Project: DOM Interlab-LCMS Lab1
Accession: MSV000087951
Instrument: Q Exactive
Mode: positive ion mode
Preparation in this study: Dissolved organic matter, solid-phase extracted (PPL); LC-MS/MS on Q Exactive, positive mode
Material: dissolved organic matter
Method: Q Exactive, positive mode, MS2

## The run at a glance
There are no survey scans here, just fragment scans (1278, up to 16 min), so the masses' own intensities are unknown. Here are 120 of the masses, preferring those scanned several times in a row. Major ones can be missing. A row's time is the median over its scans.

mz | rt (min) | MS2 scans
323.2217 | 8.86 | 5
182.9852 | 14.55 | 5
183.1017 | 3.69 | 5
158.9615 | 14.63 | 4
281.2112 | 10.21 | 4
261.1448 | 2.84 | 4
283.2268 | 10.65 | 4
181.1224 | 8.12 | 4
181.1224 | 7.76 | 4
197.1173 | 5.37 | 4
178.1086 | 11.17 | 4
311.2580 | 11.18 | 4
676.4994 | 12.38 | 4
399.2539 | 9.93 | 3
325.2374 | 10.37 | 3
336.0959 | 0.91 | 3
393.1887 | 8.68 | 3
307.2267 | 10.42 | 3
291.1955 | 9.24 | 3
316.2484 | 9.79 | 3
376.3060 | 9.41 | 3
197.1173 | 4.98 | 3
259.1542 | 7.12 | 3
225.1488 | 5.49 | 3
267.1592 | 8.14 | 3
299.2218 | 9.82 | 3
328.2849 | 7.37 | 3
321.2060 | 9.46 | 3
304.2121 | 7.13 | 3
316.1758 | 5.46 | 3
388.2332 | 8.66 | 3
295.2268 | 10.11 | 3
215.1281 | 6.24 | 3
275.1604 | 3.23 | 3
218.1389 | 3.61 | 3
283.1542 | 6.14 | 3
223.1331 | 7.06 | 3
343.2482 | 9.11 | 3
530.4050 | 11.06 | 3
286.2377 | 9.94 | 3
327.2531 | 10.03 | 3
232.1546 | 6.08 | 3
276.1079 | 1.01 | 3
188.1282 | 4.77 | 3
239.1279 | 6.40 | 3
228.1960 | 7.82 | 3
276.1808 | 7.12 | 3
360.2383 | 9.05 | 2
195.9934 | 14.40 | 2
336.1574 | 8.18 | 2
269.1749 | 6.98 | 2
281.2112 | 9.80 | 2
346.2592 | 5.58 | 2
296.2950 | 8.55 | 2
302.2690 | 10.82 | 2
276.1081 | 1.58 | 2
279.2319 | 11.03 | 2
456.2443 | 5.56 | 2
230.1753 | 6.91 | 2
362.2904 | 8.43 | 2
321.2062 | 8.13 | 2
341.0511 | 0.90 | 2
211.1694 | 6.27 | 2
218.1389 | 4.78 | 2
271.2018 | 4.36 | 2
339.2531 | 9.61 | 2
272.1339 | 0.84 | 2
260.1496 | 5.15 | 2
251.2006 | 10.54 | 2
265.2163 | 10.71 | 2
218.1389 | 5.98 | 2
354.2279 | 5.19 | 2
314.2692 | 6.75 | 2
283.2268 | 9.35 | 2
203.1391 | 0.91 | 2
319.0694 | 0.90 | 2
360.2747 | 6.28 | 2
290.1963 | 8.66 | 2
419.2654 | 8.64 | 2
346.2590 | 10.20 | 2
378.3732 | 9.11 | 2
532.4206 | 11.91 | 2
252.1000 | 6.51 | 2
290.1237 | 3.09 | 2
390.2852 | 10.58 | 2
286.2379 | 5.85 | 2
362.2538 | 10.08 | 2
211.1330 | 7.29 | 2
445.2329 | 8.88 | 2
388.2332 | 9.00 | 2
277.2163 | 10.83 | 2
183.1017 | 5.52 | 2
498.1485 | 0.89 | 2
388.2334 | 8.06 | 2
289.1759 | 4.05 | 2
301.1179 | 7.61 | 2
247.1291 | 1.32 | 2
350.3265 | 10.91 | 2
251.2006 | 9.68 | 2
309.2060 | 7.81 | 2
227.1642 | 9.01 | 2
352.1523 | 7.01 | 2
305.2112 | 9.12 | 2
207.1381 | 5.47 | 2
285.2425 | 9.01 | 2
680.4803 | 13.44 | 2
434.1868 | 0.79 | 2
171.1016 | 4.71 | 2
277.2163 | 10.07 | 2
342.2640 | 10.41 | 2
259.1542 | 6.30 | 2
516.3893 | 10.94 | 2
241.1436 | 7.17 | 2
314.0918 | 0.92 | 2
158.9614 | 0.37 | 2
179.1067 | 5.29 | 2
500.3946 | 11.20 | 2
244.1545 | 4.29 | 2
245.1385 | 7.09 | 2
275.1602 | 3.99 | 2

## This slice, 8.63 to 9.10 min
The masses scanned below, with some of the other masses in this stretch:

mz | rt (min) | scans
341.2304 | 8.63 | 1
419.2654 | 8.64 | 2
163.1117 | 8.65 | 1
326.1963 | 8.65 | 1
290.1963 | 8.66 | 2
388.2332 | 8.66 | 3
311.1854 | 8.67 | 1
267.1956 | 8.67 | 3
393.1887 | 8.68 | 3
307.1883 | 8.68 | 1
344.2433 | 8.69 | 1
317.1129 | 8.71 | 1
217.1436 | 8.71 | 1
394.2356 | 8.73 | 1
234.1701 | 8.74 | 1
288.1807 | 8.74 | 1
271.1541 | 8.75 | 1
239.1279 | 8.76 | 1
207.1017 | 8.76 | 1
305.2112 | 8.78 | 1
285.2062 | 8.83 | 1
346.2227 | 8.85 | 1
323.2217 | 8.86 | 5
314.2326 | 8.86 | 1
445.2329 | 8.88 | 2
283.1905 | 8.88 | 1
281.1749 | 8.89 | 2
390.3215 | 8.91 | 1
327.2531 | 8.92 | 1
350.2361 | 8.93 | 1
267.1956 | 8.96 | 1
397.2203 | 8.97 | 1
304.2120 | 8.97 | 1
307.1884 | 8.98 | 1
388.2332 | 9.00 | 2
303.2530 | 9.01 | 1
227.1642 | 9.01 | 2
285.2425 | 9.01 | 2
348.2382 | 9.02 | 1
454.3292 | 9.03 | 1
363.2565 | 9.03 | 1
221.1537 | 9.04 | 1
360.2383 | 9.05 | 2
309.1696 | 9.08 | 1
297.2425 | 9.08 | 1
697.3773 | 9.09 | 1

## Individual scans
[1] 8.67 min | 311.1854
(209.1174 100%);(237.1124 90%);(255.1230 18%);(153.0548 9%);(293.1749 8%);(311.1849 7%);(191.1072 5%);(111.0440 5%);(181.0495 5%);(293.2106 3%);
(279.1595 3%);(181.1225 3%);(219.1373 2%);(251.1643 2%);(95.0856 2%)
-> Likely formula C17H26O5 ([M+H]+, ion C17H27O5+). Estimated probability 0.82.
Fragment ions: 111.0440: C6H7O2+; 153.0548: C8H9O3+; 181.0495: C9H9O4+; 191.1072: C12H15O2+; 209.1174: C12H17O3+; 237.1124: C13H17O4+ (loss of C4H10O); 255.1230: C13H19O5+ (loss of C4H8); 293.1749: C17H25O4+ (loss of H2O); 311.1849: C17H27O5+ (precursor)

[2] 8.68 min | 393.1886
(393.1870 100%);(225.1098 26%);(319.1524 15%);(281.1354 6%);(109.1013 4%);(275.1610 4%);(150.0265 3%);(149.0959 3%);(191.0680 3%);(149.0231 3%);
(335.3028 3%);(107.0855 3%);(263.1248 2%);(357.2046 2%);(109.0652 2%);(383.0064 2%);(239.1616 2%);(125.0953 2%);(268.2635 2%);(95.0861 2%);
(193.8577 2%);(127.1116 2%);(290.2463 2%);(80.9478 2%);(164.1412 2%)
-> Ion formula probably C19H30NaO7+. Estimated probability 0.61.
Fragment ions: 95.0861: C7H11+; 107.0855: C8H11+; 109.0652: C7H9O+; 109.1013: C8H13+; 125.0953: C8H13O+; 127.1116: C8H15O+; 149.0231: C8H5O3+; 149.0959: C10H13O+; 191.0680: C9H12NaO3+; 225.1098: C10H18NaO4+; 239.1616: C12H24NaO3+; 263.1248: C13H20NaO4+; 281.1354: C13H22NaO5+; 319.1524: C16H24NaO5+ (loss of C3H6O2); 393.1870: C19H30NaO7+ (precursor)

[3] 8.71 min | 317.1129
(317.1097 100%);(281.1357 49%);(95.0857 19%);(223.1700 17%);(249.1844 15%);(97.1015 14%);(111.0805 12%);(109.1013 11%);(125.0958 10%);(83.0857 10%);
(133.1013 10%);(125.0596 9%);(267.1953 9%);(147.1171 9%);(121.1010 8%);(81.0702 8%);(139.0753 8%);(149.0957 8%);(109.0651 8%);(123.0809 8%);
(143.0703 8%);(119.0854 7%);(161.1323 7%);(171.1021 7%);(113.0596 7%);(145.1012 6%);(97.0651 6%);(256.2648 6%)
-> Losses from the precursor: HCl to 281.1357. Low-mass fragments fit 171.1021 C9H15O3+, 161.1323 C12H17+, 147.1171 C11H15+, 145.1012 C11H13+, 143.0703 C7H11O3+, 133.1013 C10H13+, 125.0958 C8H13O+, 125.0596 C7H9O2+, 123.0809 C8H11O+, 119.0854 C9H11+, 113.0596 C6H9O2+, 111.0805 C7H11O+, 109.1013 C8H13+, 109.0651 C7H9O+, 97.1015 C7H13+, 97.0651 C6H9O+, 95.0857 C7H11+, 83.0857 C6H11+, 81.0702 C6H9+. No formula scored well. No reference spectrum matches.

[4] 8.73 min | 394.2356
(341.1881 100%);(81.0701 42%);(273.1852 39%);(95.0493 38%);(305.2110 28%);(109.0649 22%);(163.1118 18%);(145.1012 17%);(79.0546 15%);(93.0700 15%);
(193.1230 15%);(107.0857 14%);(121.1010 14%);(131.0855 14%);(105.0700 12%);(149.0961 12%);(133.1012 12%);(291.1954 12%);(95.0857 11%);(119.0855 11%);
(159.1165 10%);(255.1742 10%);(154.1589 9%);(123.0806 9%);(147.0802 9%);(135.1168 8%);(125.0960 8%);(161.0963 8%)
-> Ion formula probably C19H37ClNO5+. Estimated probability 0.82.
Fragment ions: 79.0546: C6H7+; 81.0701: C6H9+; 93.0700: C7H9+; 95.0493: C6H7O+; 95.0857: C7H11+; 105.0700: C8H9+; 107.0857: C8H11+; 109.0649: C7H9O+; 119.0855: C9H11+; 123.0806: C8H11O+; 125.0960: C8H13O+; 131.0855: C10H11+; 133.1012: C10H13+; 135.1168: C10H15+; 145.1012: C11H13+; 147.0802: C10H11O+; 149.0961: C10H13O+; 154.1589: C10H20N+; 159.1165: C12H15+; 161.0963: C11H13O+; 163.1118: C11H15O+; 193.1230: C12H17O2+; 341.1881: C19H30ClO3+ (loss of 2 H2O + NH3)

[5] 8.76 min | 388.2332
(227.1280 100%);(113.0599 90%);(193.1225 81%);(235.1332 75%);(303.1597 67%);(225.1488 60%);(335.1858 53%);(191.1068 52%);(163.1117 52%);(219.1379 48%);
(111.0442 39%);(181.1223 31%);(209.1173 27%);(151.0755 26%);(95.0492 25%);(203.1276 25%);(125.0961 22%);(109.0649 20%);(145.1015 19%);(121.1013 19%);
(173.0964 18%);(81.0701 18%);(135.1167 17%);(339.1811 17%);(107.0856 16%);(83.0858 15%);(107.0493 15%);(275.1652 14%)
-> Likely formula C19H30O7 ([M+NH4]+, ion C19H34NO7+). Estimated probability 0.93.
Fragment ions: 81.0701: C6H9+; 83.0858: C6H11+; 95.0492: C6H7O+; 107.0493: C7H7O+; 107.0856: C8H11+; 109.0649: C7H9O+; 111.0442: C6H7O2+; 113.0599: C6H9O2+; 125.0961: C8H13O+; 135.1167: C10H15+; 145.1015: C11H13+; 151.0755: C9H11O2+; 163.1117: C11H15O+; 173.0964: C12H13O+; 181.1223: C11H17O2+; 191.1068: C12H15O2+; 193.1225: C12H17O2+; 203.1276: C10H19O4+; 209.1173: C12H17O3+; 225.1488: C13H21O3+; 227.1280: C12H19O4+; 275.1652: C17H23O3+; 303.1597: C18H23O4+; 335.1858: C19H27O5+ (loss of 2 H2O + NH3); 339.1811: C18H27O6+

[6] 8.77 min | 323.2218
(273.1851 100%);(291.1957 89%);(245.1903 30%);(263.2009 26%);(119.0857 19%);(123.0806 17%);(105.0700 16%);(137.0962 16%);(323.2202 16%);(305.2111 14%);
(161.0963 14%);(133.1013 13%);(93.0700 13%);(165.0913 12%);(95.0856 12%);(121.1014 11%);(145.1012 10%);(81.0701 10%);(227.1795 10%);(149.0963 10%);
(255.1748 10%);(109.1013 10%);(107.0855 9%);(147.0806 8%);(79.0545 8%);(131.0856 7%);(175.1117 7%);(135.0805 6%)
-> The ion is C19H31O4+. Estimated probability 1.00.
Fragment ions: 79.0545: C6H7+; 81.0701: C6H9+; 93.0700: C7H9+; 95.0856: C7H11+; 105.0700: C8H9+; 107.0855: C8H11+; 109.1013: C8H13+; 119.0857: C9H11+; 123.0806: C8H11O+; 131.0856: C10H11+; 133.1013: C10H13+; 135.0805: C9H11O+; 137.0962: C9H13O+; 145.1012: C11H13+; 147.0806: C10H11O+; 149.0963: C10H13O+; 161.0963: C11H13O+; 165.0913: C10H13O2+; 175.1117: C12H15O+; 227.1795: C17H23+; 245.1903: C17H25O+ (loss of C2H6O3); 255.1748: C18H23O+; 263.2009: C17H27O2+ (loss of C2H4O2); 273.1851: C18H25O2+; 291.1957: C18H27O3+ (loss of CH4O); 305.2111: C19H29O3+ (loss of H2O); 323.2202: C19H31O4+ (precursor)

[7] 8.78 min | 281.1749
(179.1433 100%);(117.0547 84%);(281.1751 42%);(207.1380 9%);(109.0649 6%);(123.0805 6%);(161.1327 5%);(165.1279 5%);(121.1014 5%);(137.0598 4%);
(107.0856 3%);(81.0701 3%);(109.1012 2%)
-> The ion is C16H25O4+. Estimated probability 0.97.
Fragment ions: 109.0649: C7H9O+; 117.0547: C5H9O3+; 123.0805: C8H11O+; 161.1327: C12H17+; 165.1279: C11H17O+; 179.1433: C12H19O+; 207.1380: C13H19O2+ (loss of C3H6O2); 281.1751: C16H25O4+ (precursor)

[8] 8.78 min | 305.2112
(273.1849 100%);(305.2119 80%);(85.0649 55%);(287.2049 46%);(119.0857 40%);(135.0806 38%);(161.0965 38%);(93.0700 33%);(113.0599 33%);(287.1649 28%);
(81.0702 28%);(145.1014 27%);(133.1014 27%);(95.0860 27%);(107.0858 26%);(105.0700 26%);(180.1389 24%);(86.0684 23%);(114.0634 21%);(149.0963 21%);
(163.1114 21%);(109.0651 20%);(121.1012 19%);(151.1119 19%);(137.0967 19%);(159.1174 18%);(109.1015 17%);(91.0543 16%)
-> The ion is C19H29O3+. Estimated probability 0.99.
Fragment ions: 81.0702: C6H9+; 85.0649: C5H9O+; 91.0543: C7H7+; 93.0700: C7H9+; 95.0860: C7H11+; 105.0700: C8H9+; 107.0858: C8H11+; 109.0651: C7H9O+; 109.1015: C8H13+; 113.0599: C6H9O2+; 119.0857: C9H11+; 133.1014: C10H13+; 135.0806: C9H11O+; 137.0967: C9H13O+; 145.1014: C11H13+; 149.0963: C10H13O+; 151.1119: C10H15O+; 159.1174: C12H15+; 161.0965: C11H13O+; 163.1114: C11H15O+; 273.1849: C18H25O2+ (loss of CH4O); 305.2119: C19H29O3+ (precursor)
Structure candidates for C19H28O3 [M+H]+, most likely first: methyl 12-hexa-1,3-dienoxydodeca-6,9,11-trienoate, CCC=CC=COC=CC=CCC=CCCCCC(=O)OC, p=0.05; CCC=CC=C1C(=O)C=CC1CCCCCCCC(=O)OC, p=0.04; not listed, p=0.91

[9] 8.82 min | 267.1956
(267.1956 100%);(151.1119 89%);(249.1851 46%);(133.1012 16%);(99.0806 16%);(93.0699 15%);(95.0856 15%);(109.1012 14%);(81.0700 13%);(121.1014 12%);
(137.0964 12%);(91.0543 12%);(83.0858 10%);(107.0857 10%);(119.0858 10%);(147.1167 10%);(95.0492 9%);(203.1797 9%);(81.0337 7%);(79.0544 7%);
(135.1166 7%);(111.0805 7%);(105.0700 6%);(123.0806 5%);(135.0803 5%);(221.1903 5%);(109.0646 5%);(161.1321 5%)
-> The ion is C16H27O3+. Estimated probability 1.00.
Fragment ions: 79.0544: C6H7+; 81.0337: C5H5O+; 81.0700: C6H9+; 83.0858: C6H11+; 91.0543: C7H7+; 93.0699: C7H9+; 95.0492: C6H7O+; 95.0856: C7H11+; 99.0806: C6H11O+; 105.0700: C8H9+; 107.0857: C8H11+; 109.0646: C7H9O+; 109.1012: C8H13+; 111.0805: C7H11O+; 119.0858: C9H11+; 123.0806: C8H11O+; 133.1012: C10H13+; 135.0803: C9H11O+; 135.1166: C10H15+; 137.0964: C9H13O+; 147.1167: C11H15+; 151.1119: C10H15O+; 161.1321: C12H17+; 203.1797: C15H23+ (loss of CH2O2 + H2O); 221.1903: C15H25O+ (loss of CH2O2); 249.1851: C16H25O2+ (loss of H2O); 267.1956: C16H27O3+ (precursor)

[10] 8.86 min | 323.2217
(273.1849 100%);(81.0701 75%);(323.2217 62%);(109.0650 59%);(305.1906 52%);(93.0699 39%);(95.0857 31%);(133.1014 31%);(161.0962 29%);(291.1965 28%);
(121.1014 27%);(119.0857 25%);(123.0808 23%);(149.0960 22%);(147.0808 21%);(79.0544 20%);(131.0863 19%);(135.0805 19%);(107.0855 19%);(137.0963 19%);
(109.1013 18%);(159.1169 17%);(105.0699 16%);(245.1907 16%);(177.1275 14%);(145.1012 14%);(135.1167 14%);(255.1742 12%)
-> The ion is C19H31O4+. Estimated probability 1.00.
Fragment ions: 79.0544: C6H7+; 81.0701: C6H9+; 93.0699: C7H9+; 95.0857: C7H11+; 105.0699: C8H9+; 107.0855: C8H11+; 109.0650: C7H9O+; 109.1013: C8H13+; 119.0857: C9H11+; 123.0808: C8H11O+; 131.0863: C10H11+; 133.1014: C10H13+; 135.0805: C9H11O+; 135.1167: C10H15+; 137.0963: C9H13O+; 145.1012: C11H13+; 147.0808: C10H11O+; 149.0960: C10H13O+; 159.1169: C12H15+; 161.0962: C11H13O+; 177.1275: C12H17O+; 245.1907: C17H25O+ (loss of C2H6O3); 255.1742: C18H23O+; 273.1849: C18H25O2+; 291.1965: C18H27O3+ (loss of CH4O); 323.2217: C19H31O4+ (precursor)

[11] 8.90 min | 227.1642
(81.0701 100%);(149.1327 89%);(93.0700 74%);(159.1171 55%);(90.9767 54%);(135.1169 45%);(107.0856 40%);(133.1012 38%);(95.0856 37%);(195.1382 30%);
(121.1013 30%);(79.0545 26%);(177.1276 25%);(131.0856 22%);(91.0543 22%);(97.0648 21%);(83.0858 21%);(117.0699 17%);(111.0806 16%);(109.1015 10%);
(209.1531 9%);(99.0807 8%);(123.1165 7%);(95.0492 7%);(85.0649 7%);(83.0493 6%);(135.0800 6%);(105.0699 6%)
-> The ion is C13H23O3+. Estimated probability 1.00.
Fragment ions: 79.0545: C6H7+; 81.0701: C6H9+; 83.0493: C5H7O+; 83.0858: C6H11+; 85.0649: C5H9O+; 91.0543: C7H7+; 93.0700: C7H9+; 95.0492: C6H7O+; 95.0856: C7H11+; 97.0648: C6H9O+; 99.0807: C6H11O+; 105.0699: C8H9+; 107.0856: C8H11+; 109.1015: C8H13+; 111.0806: C7H11O+; 117.0699: C9H9+; 123.1165: C9H15+; 131.0856: C10H11+; 133.1012: C10H13+; 135.1169: C10H15+ (loss of C3H8O3); 149.1327: C11H17+ (loss of C2H6O3); 159.1171: C12H15+; 177.1276: C12H17O+; 195.1382: C12H19O2+ (loss of CH4O); 209.1531: C13H21O2+ (loss of H2O)

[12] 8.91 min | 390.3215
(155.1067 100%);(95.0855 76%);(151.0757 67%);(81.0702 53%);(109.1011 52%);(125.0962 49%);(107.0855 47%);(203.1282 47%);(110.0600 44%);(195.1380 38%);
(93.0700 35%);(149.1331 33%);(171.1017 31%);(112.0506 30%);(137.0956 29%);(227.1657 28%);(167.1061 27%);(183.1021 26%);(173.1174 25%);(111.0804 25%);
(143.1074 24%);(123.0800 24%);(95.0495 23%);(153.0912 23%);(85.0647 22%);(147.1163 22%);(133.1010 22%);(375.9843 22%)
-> Ion formula probably C21H44NO5+. Estimated probability 0.83.
Fragment ions: 81.0702: C6H9+; 85.0647: C5H9O+; 93.0700: C7H9+; 95.0495: C6H7O+; 95.0855: C7H11+; 107.0855: C8H11+; 109.1011: C8H13+; 110.0600: C6H8NO+; 111.0804: C7H11O+; 123.0800: C8H11O+; 125.0962: C8H13O+; 133.1010: C10H13+; 137.0956: C9H13O+; 143.1074: C8H15O2+; 147.1163: C11H15+; 149.1331: C11H17+; 151.0757: C9H11O2+; 153.0912: C9H13O2+; 155.1067: C9H15O2+; 167.1061: C10H15O2+; 171.1017: C9H15O3+; 173.1174: C9H17O3+; 183.1021: C10H15O3+; 195.1380: C12H19O2+; 203.1282: C10H19O4+

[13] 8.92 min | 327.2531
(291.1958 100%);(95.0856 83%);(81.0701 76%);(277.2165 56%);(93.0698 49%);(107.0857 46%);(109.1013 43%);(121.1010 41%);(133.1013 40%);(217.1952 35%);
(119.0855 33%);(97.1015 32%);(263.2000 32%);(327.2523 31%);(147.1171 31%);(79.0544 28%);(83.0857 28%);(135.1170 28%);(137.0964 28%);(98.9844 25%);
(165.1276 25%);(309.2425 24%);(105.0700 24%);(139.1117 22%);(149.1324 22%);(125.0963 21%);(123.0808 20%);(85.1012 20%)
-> Likely formula C19H34O4 ([M+H]+, ion C19H35O4+). Estimated probability 0.76.
Fragment ions: 79.0544: C6H7+; 81.0701: C6H9+; 83.0857: C6H11+; 85.1012: C6H13+; 93.0698: C7H9+; 95.0856: C7H11+; 97.1015: C7H13+; 105.0700: C8H9+; 107.0857: C8H11+; 109.1013: C8H13+; 119.0855: C9H11+; 123.0808: C8H11O+; 125.0963: C8H13O+; 133.1013: C10H13+; 135.1170: C10H15+; 137.0964: C9H13O+; 139.1117: C9H15O+; 147.1171: C11H15+; 149.1324: C11H17+; 165.1276: C11H17O+; 217.1952: C16H25+; 263.2000: C17H27O2+; 277.2165: C18H29O2+; 309.2425: C19H33O3+ (loss of H2O); 327.2523: C19H35O4+ (precursor)

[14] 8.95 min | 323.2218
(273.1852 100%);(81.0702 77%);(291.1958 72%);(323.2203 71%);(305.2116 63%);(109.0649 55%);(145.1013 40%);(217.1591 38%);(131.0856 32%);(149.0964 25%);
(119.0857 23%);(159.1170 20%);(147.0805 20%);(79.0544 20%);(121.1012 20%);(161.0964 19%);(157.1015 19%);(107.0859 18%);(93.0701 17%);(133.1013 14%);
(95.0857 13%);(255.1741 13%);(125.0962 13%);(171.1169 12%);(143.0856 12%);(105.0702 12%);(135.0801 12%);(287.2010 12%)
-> The ion is C19H31O4+. Estimated probability 1.00.
Fragment ions: 79.0544: C6H7+; 81.0702: C6H9+; 93.0701: C7H9+; 95.0857: C7H11+; 105.0702: C8H9+; 107.0859: C8H11+; 109.0649: C7H9O+; 119.0857: C9H11+; 125.0962: C8H13O+; 131.0856: C10H11+; 133.1013: C10H13+; 135.0801: C9H11O+; 143.0856: C11H11+; 145.1013: C11H13+; 147.0805: C10H11O+; 149.0964: C10H13O+; 157.1015: C12H13+; 159.1170: C12H15+; 161.0964: C11H13O+; 171.1169: C13H15+; 217.1591: C15H21O+; 255.1741: C18H23O+; 273.1852: C18H25O2+; 287.2010: C19H27O2+ (loss of 2 H2O); 291.1958: C18H27O3+ (loss of CH4O); 305.2116: C19H29O3+ (loss of H2O); 323.2203: C19H31O4+ (precursor)

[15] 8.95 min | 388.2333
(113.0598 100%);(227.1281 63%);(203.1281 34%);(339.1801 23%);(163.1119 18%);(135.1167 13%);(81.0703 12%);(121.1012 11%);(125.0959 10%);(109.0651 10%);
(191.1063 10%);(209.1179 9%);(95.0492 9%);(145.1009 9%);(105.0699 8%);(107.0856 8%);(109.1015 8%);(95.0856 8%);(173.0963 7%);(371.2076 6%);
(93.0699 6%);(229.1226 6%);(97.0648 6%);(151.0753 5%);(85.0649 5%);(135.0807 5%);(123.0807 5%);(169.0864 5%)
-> Likely formula C19H30O7 ([M+NH4]+, ion C19H34NO7+). Estimated probability 0.97.
Fragment ions: 81.0703: C6H9+; 85.0649: C5H9O+; 93.0699: C7H9+; 95.0492: C6H7O+; 95.0856: C7H11+; 97.0648: C6H9O+; 105.0699: C8H9+; 107.0856: C8H11+; 109.0651: C7H9O+; 109.1015: C8H13+; 113.0598: C6H9O2+; 123.0807: C8H11O+; 125.0959: C8H13O+; 135.0807: C9H11O+; 135.1167: C10H15+; 145.1009: C11H13+; 151.0753: C9H11O2+; 163.1119: C11H15O+; 169.0864: C9H13O3+; 173.0963: C12H13O+; 191.1063: C12H15O2+; 203.1281: C10H19O4+; 209.1179: C12H17O3+; 227.1281: C12H19O4+; 339.1801: C18H27O6+; 371.2076: C19H31O7+ (loss of NH3)

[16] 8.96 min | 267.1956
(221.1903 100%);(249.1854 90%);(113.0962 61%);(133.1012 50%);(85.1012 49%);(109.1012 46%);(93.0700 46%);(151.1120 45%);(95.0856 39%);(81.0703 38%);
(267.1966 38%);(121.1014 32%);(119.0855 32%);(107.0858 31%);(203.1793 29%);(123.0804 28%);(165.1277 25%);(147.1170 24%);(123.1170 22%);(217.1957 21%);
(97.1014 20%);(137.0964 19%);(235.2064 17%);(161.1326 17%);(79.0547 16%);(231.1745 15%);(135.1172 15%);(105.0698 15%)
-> The ion is C16H27O3+. Possibly formed in the source. Estimated probability 1.00.
Fragment ions: 79.0547: C6H7+; 81.0703: C6H9+; 85.1012: C6H13+; 93.0700: C7H9+; 95.0856: C7H11+; 97.1014: C7H13+; 105.0698: C8H9+; 107.0858: C8H11+; 109.1012: C8H13+; 113.0962: C7H13O+; 119.0855: C9H11+; 123.0804: C8H11O+; 123.1170: C9H15+; 133.1012: C10H13+; 135.1172: C10H15+; 137.0964: C9H13O+; 147.1170: C11H15+; 151.1120: C10H15O+; 161.1326: C12H17+; 165.1277: C11H17O+; 203.1793: C15H23+ (loss of CH2O2 + H2O); 221.1903: C15H25O+ (loss of CH2O2); 231.1745: C16H23O+ (loss of 2 H2O); 249.1854: C16H25O2+ (loss of H2O); 267.1966: C16H27O3+ (precursor)

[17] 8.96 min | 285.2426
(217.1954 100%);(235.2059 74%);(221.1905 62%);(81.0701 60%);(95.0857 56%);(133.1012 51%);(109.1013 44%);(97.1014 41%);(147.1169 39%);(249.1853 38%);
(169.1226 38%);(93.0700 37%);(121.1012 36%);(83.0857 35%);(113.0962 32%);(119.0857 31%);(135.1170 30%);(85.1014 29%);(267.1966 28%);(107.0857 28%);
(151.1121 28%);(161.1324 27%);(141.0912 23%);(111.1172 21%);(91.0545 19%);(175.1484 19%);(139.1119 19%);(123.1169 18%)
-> The ion is C17H33O3+. Estimated probability 1.00.
Fragment ions: 81.0701: C6H9+; 83.0857: C6H11+; 85.1014: C6H13+; 91.0545: C7H7+; 93.0700: C7H9+; 95.0857: C7H11+; 97.1014: C7H13+; 107.0857: C8H11+; 109.1013: C8H13+; 111.1172: C8H15+; 113.0962: C7H13O+; 119.0857: C9H11+; 123.1169: C9H15+; 133.1012: C10H13+; 135.1170: C10H15+; 139.1119: C9H15O+; 141.0912: C8H13O2+; 147.1169: C11H15+; 151.1121: C10H15O+; 169.1226: C10H17O2+; 217.1954: C16H25+; 221.1905: C15H25O+; 235.2059: C16H27O+

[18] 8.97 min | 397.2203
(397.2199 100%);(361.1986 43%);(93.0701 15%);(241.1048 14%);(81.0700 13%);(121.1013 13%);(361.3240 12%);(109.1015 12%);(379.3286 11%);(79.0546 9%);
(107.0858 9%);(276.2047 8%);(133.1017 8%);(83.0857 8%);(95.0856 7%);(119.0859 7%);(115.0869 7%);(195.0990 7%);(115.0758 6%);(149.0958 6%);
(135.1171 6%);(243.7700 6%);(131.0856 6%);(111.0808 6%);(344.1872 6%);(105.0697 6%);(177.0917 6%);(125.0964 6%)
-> Losses from the precursor: 2 H2O to 361.1986. Low-mass fragments fit 149.0958 C10H13O+, 135.1171 C10H15+, 133.1017 C10H13+, 131.0856 C10H11+, 125.0964 C8H13O+, 119.0859 C9H11+, 115.0869 C5H11N2O+, 115.0758 C6H11O2+, 111.0808 C7H11O+, 109.1015 C8H13+, 107.0858 C8H11+, 105.0697 C8H9+, 95.0856 C7H11+, 93.0701 C7H9+, 83.0857 C6H11+, 81.0700 C6H9+, 79.0546 C6H7+. Candidate ion formulas, none certain: C19H34NaO7+ 0.10. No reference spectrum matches.

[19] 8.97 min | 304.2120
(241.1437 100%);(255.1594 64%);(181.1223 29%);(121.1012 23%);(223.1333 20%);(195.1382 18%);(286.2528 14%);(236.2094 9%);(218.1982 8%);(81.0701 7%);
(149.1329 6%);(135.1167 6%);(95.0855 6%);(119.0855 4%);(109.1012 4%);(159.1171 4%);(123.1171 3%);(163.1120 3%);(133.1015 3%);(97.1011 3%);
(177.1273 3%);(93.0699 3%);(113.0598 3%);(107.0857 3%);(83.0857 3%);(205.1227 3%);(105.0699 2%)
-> Likely formula C15H26O5 ([M+NH4]+, ion C15H30NO5+). Estimated probability 0.74.
Fragment ions: 81.0701: C6H9+; 95.0855: C7H11+; 119.0855: C9H11+; 135.1167: C10H15+; 149.1329: C11H17+; 195.1382: C12H19O2+; 223.1333: C13H19O3+; 241.1437: C13H21O4+; 255.1594: C14H23O4+

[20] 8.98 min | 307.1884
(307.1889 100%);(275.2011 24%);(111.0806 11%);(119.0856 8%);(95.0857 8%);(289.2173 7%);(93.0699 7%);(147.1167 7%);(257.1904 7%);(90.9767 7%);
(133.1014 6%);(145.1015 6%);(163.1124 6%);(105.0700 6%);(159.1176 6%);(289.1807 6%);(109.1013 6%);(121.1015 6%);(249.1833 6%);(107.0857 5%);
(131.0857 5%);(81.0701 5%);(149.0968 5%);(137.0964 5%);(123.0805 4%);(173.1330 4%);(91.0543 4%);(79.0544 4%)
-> Likely formula C16H28O4 ([M+Na]+, ion C16H28NaO4+). This ion alone may not settle the call. Estimated probability 0.75.
Fragment ions: 79.0544: C6H7+; 81.0701: C6H9+; 91.0543: C7H7+; 93.0699: C7H9+; 95.0857: C7H11+; 105.0700: C8H9+; 107.0857: C8H11+; 109.1013: C8H13+; 111.0806: C7H11O+; 119.0856: C9H11+; 123.0805: C8H11O+; 131.0857: C10H11+; 133.1014: C10H13+; 137.0964: C9H13O+; 145.1015: C11H13+; 147.1167: C11H15+; 149.0968: C10H13O+; 159.1176: C12H15+; 163.1124: C11H15O+; 173.1330: C13H17+; 249.1833: C14H26NaO2+ (loss of C2H2O2); 307.1889: C16H28NaO4+ (precursor)

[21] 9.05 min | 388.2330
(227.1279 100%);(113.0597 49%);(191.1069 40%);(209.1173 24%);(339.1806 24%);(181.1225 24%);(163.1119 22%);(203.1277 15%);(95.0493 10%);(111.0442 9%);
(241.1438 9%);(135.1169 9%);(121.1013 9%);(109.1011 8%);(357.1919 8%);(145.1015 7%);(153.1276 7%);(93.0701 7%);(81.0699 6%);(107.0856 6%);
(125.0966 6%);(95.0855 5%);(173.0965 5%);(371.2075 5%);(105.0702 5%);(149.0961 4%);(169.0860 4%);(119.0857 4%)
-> Likely formula C19H30O7 ([M+NH4]+, ion C19H34NO7+). Estimated probability 0.99.
Fragment ions: 81.0699: C6H9+; 93.0701: C7H9+; 95.0493: C6H7O+; 95.0855: C7H11+; 105.0702: C8H9+; 107.0856: C8H11+; 109.1011: C8H13+; 111.0442: C6H7O2+; 113.0597: C6H9O2+; 125.0966: C8H13O+; 135.1169: C10H15+; 145.1015: C11H13+; 149.0961: C10H13O+; 153.1276: C10H17O+; 163.1119: C11H15O+; 173.0965: C12H13O+; 181.1225: C11H17O2+; 191.1069: C12H15O2+; 203.1277: C10H19O4+; 209.1173: C12H17O3+; 227.1279: C12H19O4+; 241.1438: C13H21O4+; 339.1806: C18H27O6+; 357.1919: C18H29O7+ (loss of CH5N); 371.2075: C19H31O7+ (loss of NH3)

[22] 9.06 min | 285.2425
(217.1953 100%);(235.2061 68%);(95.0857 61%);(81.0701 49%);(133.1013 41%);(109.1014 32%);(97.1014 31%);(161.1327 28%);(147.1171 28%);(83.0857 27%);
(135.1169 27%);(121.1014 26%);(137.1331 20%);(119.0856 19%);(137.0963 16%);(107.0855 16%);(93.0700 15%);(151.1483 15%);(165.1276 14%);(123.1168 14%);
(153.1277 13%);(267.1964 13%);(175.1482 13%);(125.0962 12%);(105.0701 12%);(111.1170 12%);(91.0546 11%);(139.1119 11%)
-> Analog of Nephrosteranic acid (CCCCCCCCCCCC1OC(=O)C(C)C1C(=O)O); mass difference -13.9793, +H2 -O. 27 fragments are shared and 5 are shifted. Ion C17H33O3+, neutral C17H32O3. The link is tentative.
Fragment ions: 81.0701: C6H9+; 83.0857: C6H11+; 91.0546: C7H7+; 93.0700: C7H9+; 95.0857: C7H11+; 97.1014: C7H13+; 105.0701: C8H9+; 107.0855: C8H11+; 109.1014: C8H13+; 119.0856: C9H11+; 123.1168: C9H15+; 133.1013: C10H13+; 135.1169: C10H15+; 137.0963: C9H13O+; 137.1331: C10H17+; 147.1171: C11H15+; 217.1953: C16H25+; 235.2061: C16H27O+

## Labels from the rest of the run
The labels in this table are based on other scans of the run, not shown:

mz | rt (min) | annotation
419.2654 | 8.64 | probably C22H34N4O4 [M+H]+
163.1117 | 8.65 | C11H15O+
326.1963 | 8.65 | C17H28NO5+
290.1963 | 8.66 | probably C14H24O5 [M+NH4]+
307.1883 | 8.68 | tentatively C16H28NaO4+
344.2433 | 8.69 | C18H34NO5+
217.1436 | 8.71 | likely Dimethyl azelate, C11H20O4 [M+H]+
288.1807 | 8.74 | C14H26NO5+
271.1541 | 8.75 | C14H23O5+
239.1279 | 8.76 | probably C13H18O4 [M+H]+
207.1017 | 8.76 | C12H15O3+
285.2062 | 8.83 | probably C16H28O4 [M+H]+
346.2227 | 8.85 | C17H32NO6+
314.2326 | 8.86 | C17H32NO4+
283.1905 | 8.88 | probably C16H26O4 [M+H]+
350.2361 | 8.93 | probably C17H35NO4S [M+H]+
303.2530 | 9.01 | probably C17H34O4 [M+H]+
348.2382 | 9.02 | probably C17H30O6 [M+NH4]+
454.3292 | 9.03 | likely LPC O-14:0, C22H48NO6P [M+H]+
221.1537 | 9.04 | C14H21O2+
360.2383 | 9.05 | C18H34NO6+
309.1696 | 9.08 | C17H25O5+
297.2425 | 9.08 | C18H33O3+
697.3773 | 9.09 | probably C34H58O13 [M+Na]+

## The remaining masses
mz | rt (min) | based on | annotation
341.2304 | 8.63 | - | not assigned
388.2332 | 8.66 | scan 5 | probably C19H30O7 [M+NH4]+
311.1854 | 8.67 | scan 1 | probably C17H26O5 [M+H]+
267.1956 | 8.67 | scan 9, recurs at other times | C16H27O3+ (perhaps background, or a peak's tail)
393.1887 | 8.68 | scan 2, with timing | probably [M+Na]+ of the molecule that gives 388.2332 (C19H30O7)
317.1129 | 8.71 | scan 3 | not assigned
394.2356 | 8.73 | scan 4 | tentatively C19H37ClNO5+
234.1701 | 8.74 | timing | probably [M+NH4]+ of the molecule that gives 217.1436 (likely Dimethyl azelate)
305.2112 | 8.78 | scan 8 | C19H29O3+
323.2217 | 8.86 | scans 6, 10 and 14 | C19H31O4+
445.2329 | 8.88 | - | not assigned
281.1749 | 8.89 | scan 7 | C16H25O4+
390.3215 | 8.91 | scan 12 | tentatively C21H44NO5+
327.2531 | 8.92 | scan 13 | probably C19H34O4 [M+H]+
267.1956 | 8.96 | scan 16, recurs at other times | C16H27O3+ (perhaps background, or a peak's tail)
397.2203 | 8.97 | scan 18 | not assigned
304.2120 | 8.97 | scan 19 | probably C15H26O5 [M+NH4]+
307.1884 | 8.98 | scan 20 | probably C16H28O4 [M+Na]+
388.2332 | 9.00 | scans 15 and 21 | probably C19H30O7 [M+NH4]+
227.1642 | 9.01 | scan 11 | C13H23O3+
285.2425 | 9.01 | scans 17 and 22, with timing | probably [M+H-H2O]+ of the molecule that gives 303.2530 (C17H34O4)
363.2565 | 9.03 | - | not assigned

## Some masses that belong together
- At 8.66 min, 2 masses probably come from one molecule, C19H30O7: 388.2332 [M+NH4]+ and 393.1887 [M+Na]+.
- At 8.71 min, 2 masses probably come from one molecule, likely Dimethyl azelate (C11H20O4): 217.1436 [M+H]+ and 234.1701 [M+NH4]+.
- At 9.01 min, 2 masses probably come from one molecule, C17H34O4: 303.2530 [M+H]+ and 285.2425 [M+H-H2O]+.